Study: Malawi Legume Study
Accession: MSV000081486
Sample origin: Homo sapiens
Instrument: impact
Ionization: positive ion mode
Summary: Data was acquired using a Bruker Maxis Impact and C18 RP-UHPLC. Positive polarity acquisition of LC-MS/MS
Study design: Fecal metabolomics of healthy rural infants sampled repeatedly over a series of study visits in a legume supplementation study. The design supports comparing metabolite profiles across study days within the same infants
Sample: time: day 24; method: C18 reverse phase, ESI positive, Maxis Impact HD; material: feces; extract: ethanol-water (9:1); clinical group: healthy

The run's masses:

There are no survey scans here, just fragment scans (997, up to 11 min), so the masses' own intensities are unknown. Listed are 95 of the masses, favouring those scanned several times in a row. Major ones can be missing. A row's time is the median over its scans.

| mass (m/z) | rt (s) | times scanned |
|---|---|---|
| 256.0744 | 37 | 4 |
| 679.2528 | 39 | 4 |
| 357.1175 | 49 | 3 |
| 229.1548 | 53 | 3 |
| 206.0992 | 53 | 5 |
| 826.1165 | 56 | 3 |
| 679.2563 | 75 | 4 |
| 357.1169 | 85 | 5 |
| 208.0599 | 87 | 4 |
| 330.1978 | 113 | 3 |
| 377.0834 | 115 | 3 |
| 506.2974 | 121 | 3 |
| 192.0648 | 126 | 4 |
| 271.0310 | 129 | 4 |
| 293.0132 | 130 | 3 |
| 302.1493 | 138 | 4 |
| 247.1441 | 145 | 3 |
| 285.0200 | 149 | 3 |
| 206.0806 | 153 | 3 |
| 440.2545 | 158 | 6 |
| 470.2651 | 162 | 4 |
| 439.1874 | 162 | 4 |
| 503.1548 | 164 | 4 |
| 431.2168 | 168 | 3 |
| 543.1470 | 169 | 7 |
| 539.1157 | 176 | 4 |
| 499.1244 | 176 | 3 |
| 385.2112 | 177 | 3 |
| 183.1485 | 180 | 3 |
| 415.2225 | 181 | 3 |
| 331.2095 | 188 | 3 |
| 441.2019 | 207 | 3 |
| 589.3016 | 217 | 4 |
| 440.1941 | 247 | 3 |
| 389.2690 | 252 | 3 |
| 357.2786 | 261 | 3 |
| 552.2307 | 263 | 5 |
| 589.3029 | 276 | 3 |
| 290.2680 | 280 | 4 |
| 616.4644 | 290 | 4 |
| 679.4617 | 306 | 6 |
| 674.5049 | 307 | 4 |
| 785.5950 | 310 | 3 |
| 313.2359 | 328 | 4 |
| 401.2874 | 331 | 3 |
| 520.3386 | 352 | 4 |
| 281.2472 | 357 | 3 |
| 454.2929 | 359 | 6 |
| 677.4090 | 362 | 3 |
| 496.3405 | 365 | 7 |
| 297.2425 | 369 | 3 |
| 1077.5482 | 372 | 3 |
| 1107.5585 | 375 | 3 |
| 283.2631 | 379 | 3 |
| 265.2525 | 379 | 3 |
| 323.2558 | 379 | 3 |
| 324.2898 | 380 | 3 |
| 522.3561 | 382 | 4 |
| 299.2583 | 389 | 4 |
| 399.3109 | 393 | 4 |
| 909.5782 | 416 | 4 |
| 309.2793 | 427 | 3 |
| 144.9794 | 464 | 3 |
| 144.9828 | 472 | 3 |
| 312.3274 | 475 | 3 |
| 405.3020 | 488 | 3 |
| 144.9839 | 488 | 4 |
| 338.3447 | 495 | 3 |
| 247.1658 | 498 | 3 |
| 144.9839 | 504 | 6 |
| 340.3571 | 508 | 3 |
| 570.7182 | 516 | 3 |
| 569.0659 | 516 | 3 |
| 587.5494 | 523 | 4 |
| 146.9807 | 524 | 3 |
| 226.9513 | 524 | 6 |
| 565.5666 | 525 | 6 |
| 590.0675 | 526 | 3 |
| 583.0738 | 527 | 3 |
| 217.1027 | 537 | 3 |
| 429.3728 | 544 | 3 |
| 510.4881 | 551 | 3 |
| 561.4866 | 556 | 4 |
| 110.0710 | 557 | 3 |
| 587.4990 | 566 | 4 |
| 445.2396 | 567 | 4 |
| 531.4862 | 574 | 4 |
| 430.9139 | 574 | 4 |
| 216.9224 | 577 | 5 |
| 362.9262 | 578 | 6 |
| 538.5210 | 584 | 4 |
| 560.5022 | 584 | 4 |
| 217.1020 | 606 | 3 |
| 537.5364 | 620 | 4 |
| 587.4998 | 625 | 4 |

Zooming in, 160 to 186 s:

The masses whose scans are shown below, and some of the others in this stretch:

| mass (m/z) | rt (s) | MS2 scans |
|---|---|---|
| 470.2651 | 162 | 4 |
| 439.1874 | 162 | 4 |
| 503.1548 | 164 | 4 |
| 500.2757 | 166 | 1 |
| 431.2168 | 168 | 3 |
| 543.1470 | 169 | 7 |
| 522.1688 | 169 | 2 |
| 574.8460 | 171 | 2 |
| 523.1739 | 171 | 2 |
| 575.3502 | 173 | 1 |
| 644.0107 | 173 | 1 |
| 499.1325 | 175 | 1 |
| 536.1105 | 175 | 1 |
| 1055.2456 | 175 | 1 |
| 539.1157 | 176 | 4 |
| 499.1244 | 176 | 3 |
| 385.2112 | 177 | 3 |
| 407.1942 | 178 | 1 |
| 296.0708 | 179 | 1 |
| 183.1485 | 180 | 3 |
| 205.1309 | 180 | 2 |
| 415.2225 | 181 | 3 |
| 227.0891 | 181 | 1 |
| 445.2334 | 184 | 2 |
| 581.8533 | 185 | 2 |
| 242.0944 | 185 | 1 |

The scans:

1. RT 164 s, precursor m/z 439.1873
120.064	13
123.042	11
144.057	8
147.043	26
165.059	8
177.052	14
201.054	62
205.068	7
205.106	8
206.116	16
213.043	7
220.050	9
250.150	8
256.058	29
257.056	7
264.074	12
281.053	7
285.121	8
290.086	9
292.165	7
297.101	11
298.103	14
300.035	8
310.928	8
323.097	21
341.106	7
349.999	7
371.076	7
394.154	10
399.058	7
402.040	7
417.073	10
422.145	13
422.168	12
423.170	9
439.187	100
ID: Best ion formula, uncertain: C24H27N2O6+. A better scan would help confirm this.

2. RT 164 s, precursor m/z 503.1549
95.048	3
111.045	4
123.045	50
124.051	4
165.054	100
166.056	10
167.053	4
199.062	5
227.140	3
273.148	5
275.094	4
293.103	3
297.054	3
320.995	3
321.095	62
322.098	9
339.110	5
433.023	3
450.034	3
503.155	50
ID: Best ion formula, uncertain: C25H27O11+.
Peaks:
111.045: C6H7O2+
123.045: C7H7O2+
165.054: C9H9O3+
273.148: C17H21O3+
321.095: C16H17O7+
339.110: C16H19O8+
503.155: C25H27O11+ (precursor)

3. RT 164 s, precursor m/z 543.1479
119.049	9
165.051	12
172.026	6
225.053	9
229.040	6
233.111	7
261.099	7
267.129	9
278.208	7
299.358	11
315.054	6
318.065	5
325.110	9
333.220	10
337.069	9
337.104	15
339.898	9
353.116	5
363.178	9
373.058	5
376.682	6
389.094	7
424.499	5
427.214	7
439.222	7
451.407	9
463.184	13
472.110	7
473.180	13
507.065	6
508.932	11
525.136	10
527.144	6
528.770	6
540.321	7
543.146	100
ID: Best ion formula, uncertain: C25H28NaO12+. A better scan would help confirm this.

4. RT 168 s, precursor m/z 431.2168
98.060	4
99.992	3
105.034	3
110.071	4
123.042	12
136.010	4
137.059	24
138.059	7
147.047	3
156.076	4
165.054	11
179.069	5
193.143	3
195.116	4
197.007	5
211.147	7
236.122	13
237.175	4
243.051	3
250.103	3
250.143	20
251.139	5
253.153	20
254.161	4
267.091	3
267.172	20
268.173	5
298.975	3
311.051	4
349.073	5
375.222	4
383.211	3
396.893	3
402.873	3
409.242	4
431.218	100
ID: Best ion formula, uncertain: C23H31N2O6+.
Peaks:
98.060: C5H8NO+
105.034: C7H5O+
137.059: C8H9O2+
165.054: C9H9O3+
179.069: C10H11O3+
193.143: C9H21O4+
195.116: C15H15+
197.007: C8H5O6+
211.147: C16H19+
250.143: C14H20NO3+
251.139: C13H19N2O3+
253.153: C13H21N2O3+
254.161: C10H24NO6+
267.172: C14H23N2O3+
431.218: C23H31N2O6+ (precursor)

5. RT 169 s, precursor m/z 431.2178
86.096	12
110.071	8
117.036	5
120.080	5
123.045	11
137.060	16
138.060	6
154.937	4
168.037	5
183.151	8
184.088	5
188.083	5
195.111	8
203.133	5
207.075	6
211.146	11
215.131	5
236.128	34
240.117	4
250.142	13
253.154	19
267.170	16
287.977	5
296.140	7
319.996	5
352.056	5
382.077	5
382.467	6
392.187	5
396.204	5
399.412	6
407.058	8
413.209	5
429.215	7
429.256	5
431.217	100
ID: Best ion formula, uncertain: C23H31N2O6+.
Peaks:
86.096: C5H12N+
120.080: C8H10N+
123.045: C7H7O2+
137.060: C8H9O2+
207.075: C10H11N2O3+
211.146: C11H19N2O2+
236.128: C13H18NO3+
250.142: C14H20NO3+
253.154: C13H21N2O3+
267.170: C14H23N2O3+
413.209: C23H29N2O5+ (H2O lost)

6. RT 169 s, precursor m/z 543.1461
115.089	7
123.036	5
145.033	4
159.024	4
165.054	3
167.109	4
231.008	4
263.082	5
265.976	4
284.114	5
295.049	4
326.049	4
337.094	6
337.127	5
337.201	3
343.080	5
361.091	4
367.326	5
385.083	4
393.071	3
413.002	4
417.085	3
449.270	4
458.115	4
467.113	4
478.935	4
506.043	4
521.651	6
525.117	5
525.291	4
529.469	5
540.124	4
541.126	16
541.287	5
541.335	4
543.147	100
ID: Best ion formula, uncertain: C25H28NaO12+. A better scan would help confirm this.

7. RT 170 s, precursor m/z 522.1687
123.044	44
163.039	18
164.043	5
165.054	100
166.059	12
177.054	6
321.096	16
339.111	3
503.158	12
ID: Formula candidates: C23H28N3O11+ 0.10.

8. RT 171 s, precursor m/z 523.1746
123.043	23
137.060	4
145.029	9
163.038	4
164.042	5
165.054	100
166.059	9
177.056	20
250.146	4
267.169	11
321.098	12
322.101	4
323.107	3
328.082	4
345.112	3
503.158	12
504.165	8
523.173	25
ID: Ion C24H31N2O9S+, likely [M+H]+ of C24H30N2O9S; structure open. Class: Cinnamic acids and derivatives. A better scan would help confirm this.
Chance of each structure for C24H30N2O9S [M+H]+:
COc1cc(CCC(=O)NCCCCNC(=O)C=Cc2ccc(OS(=O)(=O)O)c(OC)c2)ccc1O (in silico) 0.15
not listed 0.85
Peaks:
137.060: C8H9O2+
145.029: C9H5O2+
165.054: C9H9O3+
177.056: C10H9O3+
267.169: C14H23N2O3+
523.173: C24H31N2O9S+ (precursor)

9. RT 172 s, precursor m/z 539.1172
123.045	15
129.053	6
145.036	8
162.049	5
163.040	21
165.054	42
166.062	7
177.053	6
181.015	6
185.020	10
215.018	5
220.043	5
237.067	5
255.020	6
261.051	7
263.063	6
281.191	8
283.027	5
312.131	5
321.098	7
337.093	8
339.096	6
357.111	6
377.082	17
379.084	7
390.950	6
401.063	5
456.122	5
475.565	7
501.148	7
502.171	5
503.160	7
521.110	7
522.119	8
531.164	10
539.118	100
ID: Best ion formula, uncertain: C25H24NaO12+.
Peaks:
123.045: C7H7O2+
129.053: C4H10NaO3+
163.040: C9H7O3+
177.053: C8H10NaO3+
185.020: C9H6NaO3+
261.051: C15H10NaO3+
283.027: C6H12NaO11+
321.098: C16H17O7+
337.093: C16H17O8+
377.082: C16H18NaO9+
521.110: C25H22NaO11+ (H2O lost)
539.118: C25H24NaO12+ (precursor)

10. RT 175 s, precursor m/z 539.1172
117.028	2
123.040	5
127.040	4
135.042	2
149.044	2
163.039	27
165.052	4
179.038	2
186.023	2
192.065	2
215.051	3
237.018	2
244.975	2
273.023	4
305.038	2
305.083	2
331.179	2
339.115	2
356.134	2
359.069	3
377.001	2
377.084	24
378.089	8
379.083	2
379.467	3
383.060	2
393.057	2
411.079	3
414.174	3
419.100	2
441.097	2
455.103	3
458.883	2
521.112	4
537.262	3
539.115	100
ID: [M+Na]+ of C25H24O12; a weak lead is Isochlorogenic acid A, O=C(C=Cc1ccc(O)c(O)c1)OC1CC(O)(C(=O)O)CC(OC(=O)C=Cc2ccc(O)c(O)c2)C1O or something close to it.
Chance of each structure for C25H24O12 [M+Na]+:
Isochlorogenic acid A, O=C(C=Cc1ccc(O)c(O)c1)OC1CC(O)(C(=O)O)CC(OC(=O)C=Cc2ccc(O)c(O)c2)C1O 0.10
3,4-di-O-caffeoylquinic acid, O=C(C=Cc1ccc(O)c(O)c1)OC1CC(O)(C(=O)O)CC(O)C1OC(=O)C=Cc1ccc(O)c(O)c1 0.09
O=C(C=Cc1ccc(O)c(O)c1)OC1CC(O)(C(=O)O)CC(O)C1OC(=O)C=Cc1cc(O)cc(O)c1 0.08
O=C(C=Cc1ccc(O)c(O)c1)OC1CC(O)(C(=O)O)CC(O)C1(O)C(=O)C=Cc1ccc(O)c(O)c1 0.04
1,4-Dicaffeoylquinic acid, O=C(C=Cc1ccc(O)c(O)c1)OC1C(O)CC(OC(=O)C=Cc2ccc(O)c(O)c2)(C(=O)O)CC1O 0.03
not listed 0.66
Peaks:
127.040: C6H7O3+
135.042: C6H8NaO2+
149.044: C5H9O5+
163.039: C9H7O3+
165.052: C7H10NaO3+
215.051: C7H12NaO6+
393.057: C19H14NaO8+
419.100: C20H19O10+
539.115: C25H24NaO12+ (precursor)

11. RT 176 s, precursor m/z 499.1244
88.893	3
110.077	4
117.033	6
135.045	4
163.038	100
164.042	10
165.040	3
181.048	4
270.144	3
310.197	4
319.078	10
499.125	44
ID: [M+H-H2O]+ of C25H24O12; probably Isochlorogenic acid A, O=C(C=Cc1ccc(O)c(O)c1)OC1CC(O)(C(=O)O)CC(OC(=O)C=Cc2ccc(O)c(O)c2)C1O or a near isomer. A better scan would help confirm this.
Chance of each structure:
Isochlorogenic acid A, O=C(C=Cc1ccc(O)c(O)c1)OC1CC(O)(C(=O)O)CC(OC(=O)C=Cc2ccc(O)c(O)c2)C1O as [M+H-H2O]+ 0.23
Cynarin, O=C(C=Cc1ccc(O)c(O)c1)OC1CC(OC(=O)C=Cc2ccc(O)c(O)c2)(C(=O)O)CC(O)C1O as [M+H-H2O]+ 0.14
3,4-di-O-caffeoylquinic acid, O=C(C=Cc1ccc(O)c(O)c1)OC1CC(O)(C(=O)O)CC(O)C1OC(=O)C=Cc1ccc(O)c(O)c1 as [M+H-H2O]+ 0.11
3,4-Dicaffeoyl-1,5-quinolactone, O=C(C=Cc1ccc(O)c(O)c1)OC1CC2(O)CC(OC2=O)C1OC(=O)C=Cc1ccc(O)c(O)c1 as [M+H]+ 0.09
1,4-Dicaffeoylquinic acid, O=C(C=Cc1ccc(O)c(O)c1)OC1C(O)CC(OC(=O)C=Cc2ccc(O)c(O)c2)(C(=O)O)CC1O as [M+H-H2O]+ 0.05
not listed 0.38
Peaks:
117.033: C8H5O+
163.038: C9H7O3+
499.125: C25H23O11+ (precursor)

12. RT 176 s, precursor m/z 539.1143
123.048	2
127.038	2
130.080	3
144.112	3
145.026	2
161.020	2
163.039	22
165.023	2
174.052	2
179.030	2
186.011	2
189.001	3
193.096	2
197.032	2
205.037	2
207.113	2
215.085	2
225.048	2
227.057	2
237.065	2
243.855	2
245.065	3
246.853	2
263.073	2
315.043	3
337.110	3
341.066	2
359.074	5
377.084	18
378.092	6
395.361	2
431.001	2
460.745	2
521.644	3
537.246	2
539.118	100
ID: Ion formula C25H24NaO12+; adduct and structure open.
Chance of each structure for C25H24O12 [M+Na]+:
Isochlorogenic acid A, O=C(C=Cc1ccc(O)c(O)c1)OC1CC(O)(C(=O)O)CC(OC(=O)C=Cc2ccc(O)c(O)c2)C1O 0.10
3,4-di-O-caffeoylquinic acid, O=C(C=Cc1ccc(O)c(O)c1)OC1CC(O)(C(=O)O)CC(O)C1OC(=O)C=Cc1ccc(O)c(O)c1 0.09
Cynarin, O=C(C=Cc1ccc(O)c(O)c1)OC1CC(OC(=O)C=Cc2ccc(O)c(O)c2)(C(=O)O)CC(O)C1O 0.07
O=C(C=Cc1ccc(O)c(O)c1)OC1CC(O)(C(=O)O)CC(O)C1OC(=O)C=Cc1cc(O)cc(O)c1 0.05
O=C(C=Cc1ccc(O)c(O)c1)OC1CC(O)(C(=O)O)CC(O)C1OC(=O)C=Cc1cccc(O)c1O 0.04
not listed 0.65
Peaks:
145.026: C7H6NaO2+
163.039: C9H7O3+
189.001: C4H6NaO7+
215.085: C17H11+
227.057: C10H11O6+
245.065: C10H13O7+
341.066: C18H13O7+
539.118: C25H24NaO12+ (precursor)

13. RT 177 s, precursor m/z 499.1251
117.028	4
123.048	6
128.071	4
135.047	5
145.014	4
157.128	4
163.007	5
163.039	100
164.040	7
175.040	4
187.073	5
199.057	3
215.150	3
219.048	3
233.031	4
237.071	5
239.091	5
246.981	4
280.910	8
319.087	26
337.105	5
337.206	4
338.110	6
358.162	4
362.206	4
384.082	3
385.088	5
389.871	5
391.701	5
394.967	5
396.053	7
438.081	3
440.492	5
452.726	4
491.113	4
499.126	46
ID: Ion C25H23O11+, likely [M+H]+ of C25H22O11; structure open.
Peaks:
145.014: C5H5O5+
163.039: C9H7O3+
239.091: C12H15O5+
337.105: C20H17O5+
499.126: C25H23O11+ (precursor)

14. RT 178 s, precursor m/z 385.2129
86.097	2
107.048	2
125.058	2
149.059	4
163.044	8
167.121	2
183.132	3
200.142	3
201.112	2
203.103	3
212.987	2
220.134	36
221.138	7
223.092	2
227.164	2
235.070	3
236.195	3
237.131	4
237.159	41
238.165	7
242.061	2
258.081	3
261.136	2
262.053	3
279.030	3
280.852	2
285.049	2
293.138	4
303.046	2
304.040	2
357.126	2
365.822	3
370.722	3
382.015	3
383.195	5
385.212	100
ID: Best ion formula, uncertain: C22H29N2O4+.
Peaks:
86.097: C5H12N+
107.048: C7H7O+
125.058: C7H9O2+
149.059: C9H9O2+
200.142: C14H18N+
201.112: C10H17O4+
203.103: C8H15N2O4+
220.134: C13H18NO2+
227.164: C13H23O3+
235.070: C11H11N2O4+
237.159: C13H21N2O2+
385.212: C22H29N2O4+ (precursor)

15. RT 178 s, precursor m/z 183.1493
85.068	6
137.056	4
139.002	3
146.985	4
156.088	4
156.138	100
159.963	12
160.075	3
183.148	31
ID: Ion C10H19N2O+, likely [M+H]+ of C10H18N2O; structure open. A better scan would help confirm this.
Peaks:
156.138: C9H18NO+ (HCN lost)
183.148: C10H19N2O+ (precursor)

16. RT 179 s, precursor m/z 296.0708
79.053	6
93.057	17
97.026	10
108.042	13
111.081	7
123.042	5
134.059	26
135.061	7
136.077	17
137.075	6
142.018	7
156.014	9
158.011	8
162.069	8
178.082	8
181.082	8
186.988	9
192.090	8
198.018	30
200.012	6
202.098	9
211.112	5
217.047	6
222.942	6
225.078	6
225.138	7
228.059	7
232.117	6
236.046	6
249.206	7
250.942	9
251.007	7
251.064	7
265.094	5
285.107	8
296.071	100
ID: Likely Acetyl-sulfamethoxazole, CC(=O)Nc1ccc(S(=O)(=O)Nc2cc(C)on2)cc1 (C12H13N3O4S, [M+H]+). Class: Benzene and substituted derivatives.
Chance of each structure for C12H13N3O4S [M+H]+:
Acetyl-sulfamethoxazole, CC(=O)Nc1ccc(S(=O)(=O)Nc2cc(C)on2)cc1 0.78
not listed 0.22
Peaks:
111.081: C7H11O+
134.059: C8H8NO+ (piece *c1ccc(NC(C)=O)cc1)
136.077: C8H10NO+ (piece *c1ccc(NC(C)=O)cc1)
142.018: C2H8NO4S+
200.012: C6H6N3O3S+ (C6H8O lost)
202.098: C11H12N3O+ (CH2O3S lost)
296.071: C12H14N3O4S+ (precursor)

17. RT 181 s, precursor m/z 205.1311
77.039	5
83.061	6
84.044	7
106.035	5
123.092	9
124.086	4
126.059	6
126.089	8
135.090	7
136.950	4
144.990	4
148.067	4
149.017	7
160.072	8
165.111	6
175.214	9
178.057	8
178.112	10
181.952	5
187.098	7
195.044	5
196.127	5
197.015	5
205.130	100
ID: Appears at about the same time as scan 15, and together they fit one molecule, C10H18N2O, as [M+H]+ there and [M+Na]+ here. So this ion is probably C10H18N2NaO+.

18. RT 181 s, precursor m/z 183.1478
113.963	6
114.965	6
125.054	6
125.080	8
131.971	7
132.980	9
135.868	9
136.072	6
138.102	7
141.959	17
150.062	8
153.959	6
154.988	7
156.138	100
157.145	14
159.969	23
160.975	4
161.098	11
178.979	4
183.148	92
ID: Ion C10H19N2O+, likely [M+H]+ of C10H18N2O; structure open. A better scan would help confirm this.
Peaks:
156.138: C9H18NO+ (HCN lost)
183.148: C10H19N2O+ (precursor)

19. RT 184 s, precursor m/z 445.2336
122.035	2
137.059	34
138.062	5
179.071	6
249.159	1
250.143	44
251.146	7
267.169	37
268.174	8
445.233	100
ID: [M+H]+ of C24H32N2O6; best candidate, uncertain: JBIR-94, COc1cc(CCC(=O)NCCCCNC(=O)CCc2ccc(O)c(OC)c2)ccc1O. Class: Phenols.
Chance of each structure for C24H32N2O6 [M+H]+:
JBIR-94, COc1cc(CCC(=O)NCCCCNC(=O)CCc2ccc(O)c(OC)c2)ccc1O 0.67
not listed 0.33
Peaks:
137.059: C8H9O2+
179.071: C10H11O3+
250.143: C14H20NO3+
267.169: C14H23N2O3+
445.233: C24H33N2O6+ (precursor)

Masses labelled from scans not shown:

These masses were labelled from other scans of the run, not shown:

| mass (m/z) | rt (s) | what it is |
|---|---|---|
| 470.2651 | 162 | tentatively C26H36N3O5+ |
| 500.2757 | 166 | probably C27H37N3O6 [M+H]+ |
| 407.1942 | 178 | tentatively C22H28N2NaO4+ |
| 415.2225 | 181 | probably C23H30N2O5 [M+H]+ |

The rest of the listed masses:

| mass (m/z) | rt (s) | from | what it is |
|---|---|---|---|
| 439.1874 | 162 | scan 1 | tentatively C24H27N2O6+ |
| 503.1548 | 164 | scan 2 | tentatively C25H27O11+ |
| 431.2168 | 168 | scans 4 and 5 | tentatively C23H31N2O6+ |
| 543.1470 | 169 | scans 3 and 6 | tentatively C25H28NaO12+ |
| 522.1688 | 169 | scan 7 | not assigned |
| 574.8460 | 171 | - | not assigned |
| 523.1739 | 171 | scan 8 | probably C24H30N2O9S [M+H]+ |
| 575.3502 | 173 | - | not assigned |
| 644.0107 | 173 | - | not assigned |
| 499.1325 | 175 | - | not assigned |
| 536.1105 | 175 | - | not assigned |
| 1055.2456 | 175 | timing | probably [2M+Na]+ of the molecule that gives 499.1244 (likely Isochlorogenic acid A or an isomer) |
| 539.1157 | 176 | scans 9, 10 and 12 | tentatively Isochlorogenic acid A or an isomer, C25H24O12 [M+Na]+ |
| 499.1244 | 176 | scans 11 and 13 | likely Isochlorogenic acid A or an isomer, C25H24O12 [M+H-H2O]+ |
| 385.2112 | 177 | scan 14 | tentatively C22H29N2O4+ |
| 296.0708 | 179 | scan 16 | likely Acetyl-sulfamethoxazole, C12H13N3O4S [M+H]+ |
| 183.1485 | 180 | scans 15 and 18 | probably C10H18N2O [M+H]+ |
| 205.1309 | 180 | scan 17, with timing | probably [M+Na]+ of the molecule that gives 183.1485 (C10H18N2O) |
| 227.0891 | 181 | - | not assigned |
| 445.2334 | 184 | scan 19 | tentatively JBIR-94, C24H32N2O6 [M+H]+ |
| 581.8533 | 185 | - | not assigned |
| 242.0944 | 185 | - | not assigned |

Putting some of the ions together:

- At 176 s, 2 masses probably come from one molecule, likely Isochlorogenic acid A or an isomer (C25H24O12): 499.1244 [M+H-H2O]+ and 1055.2456 [2M+Na]+.
- At 180 s, 2 masses probably come from one molecule, C10H18N2O: 183.1485 [M+H]+ and 205.1309 [M+Na]+.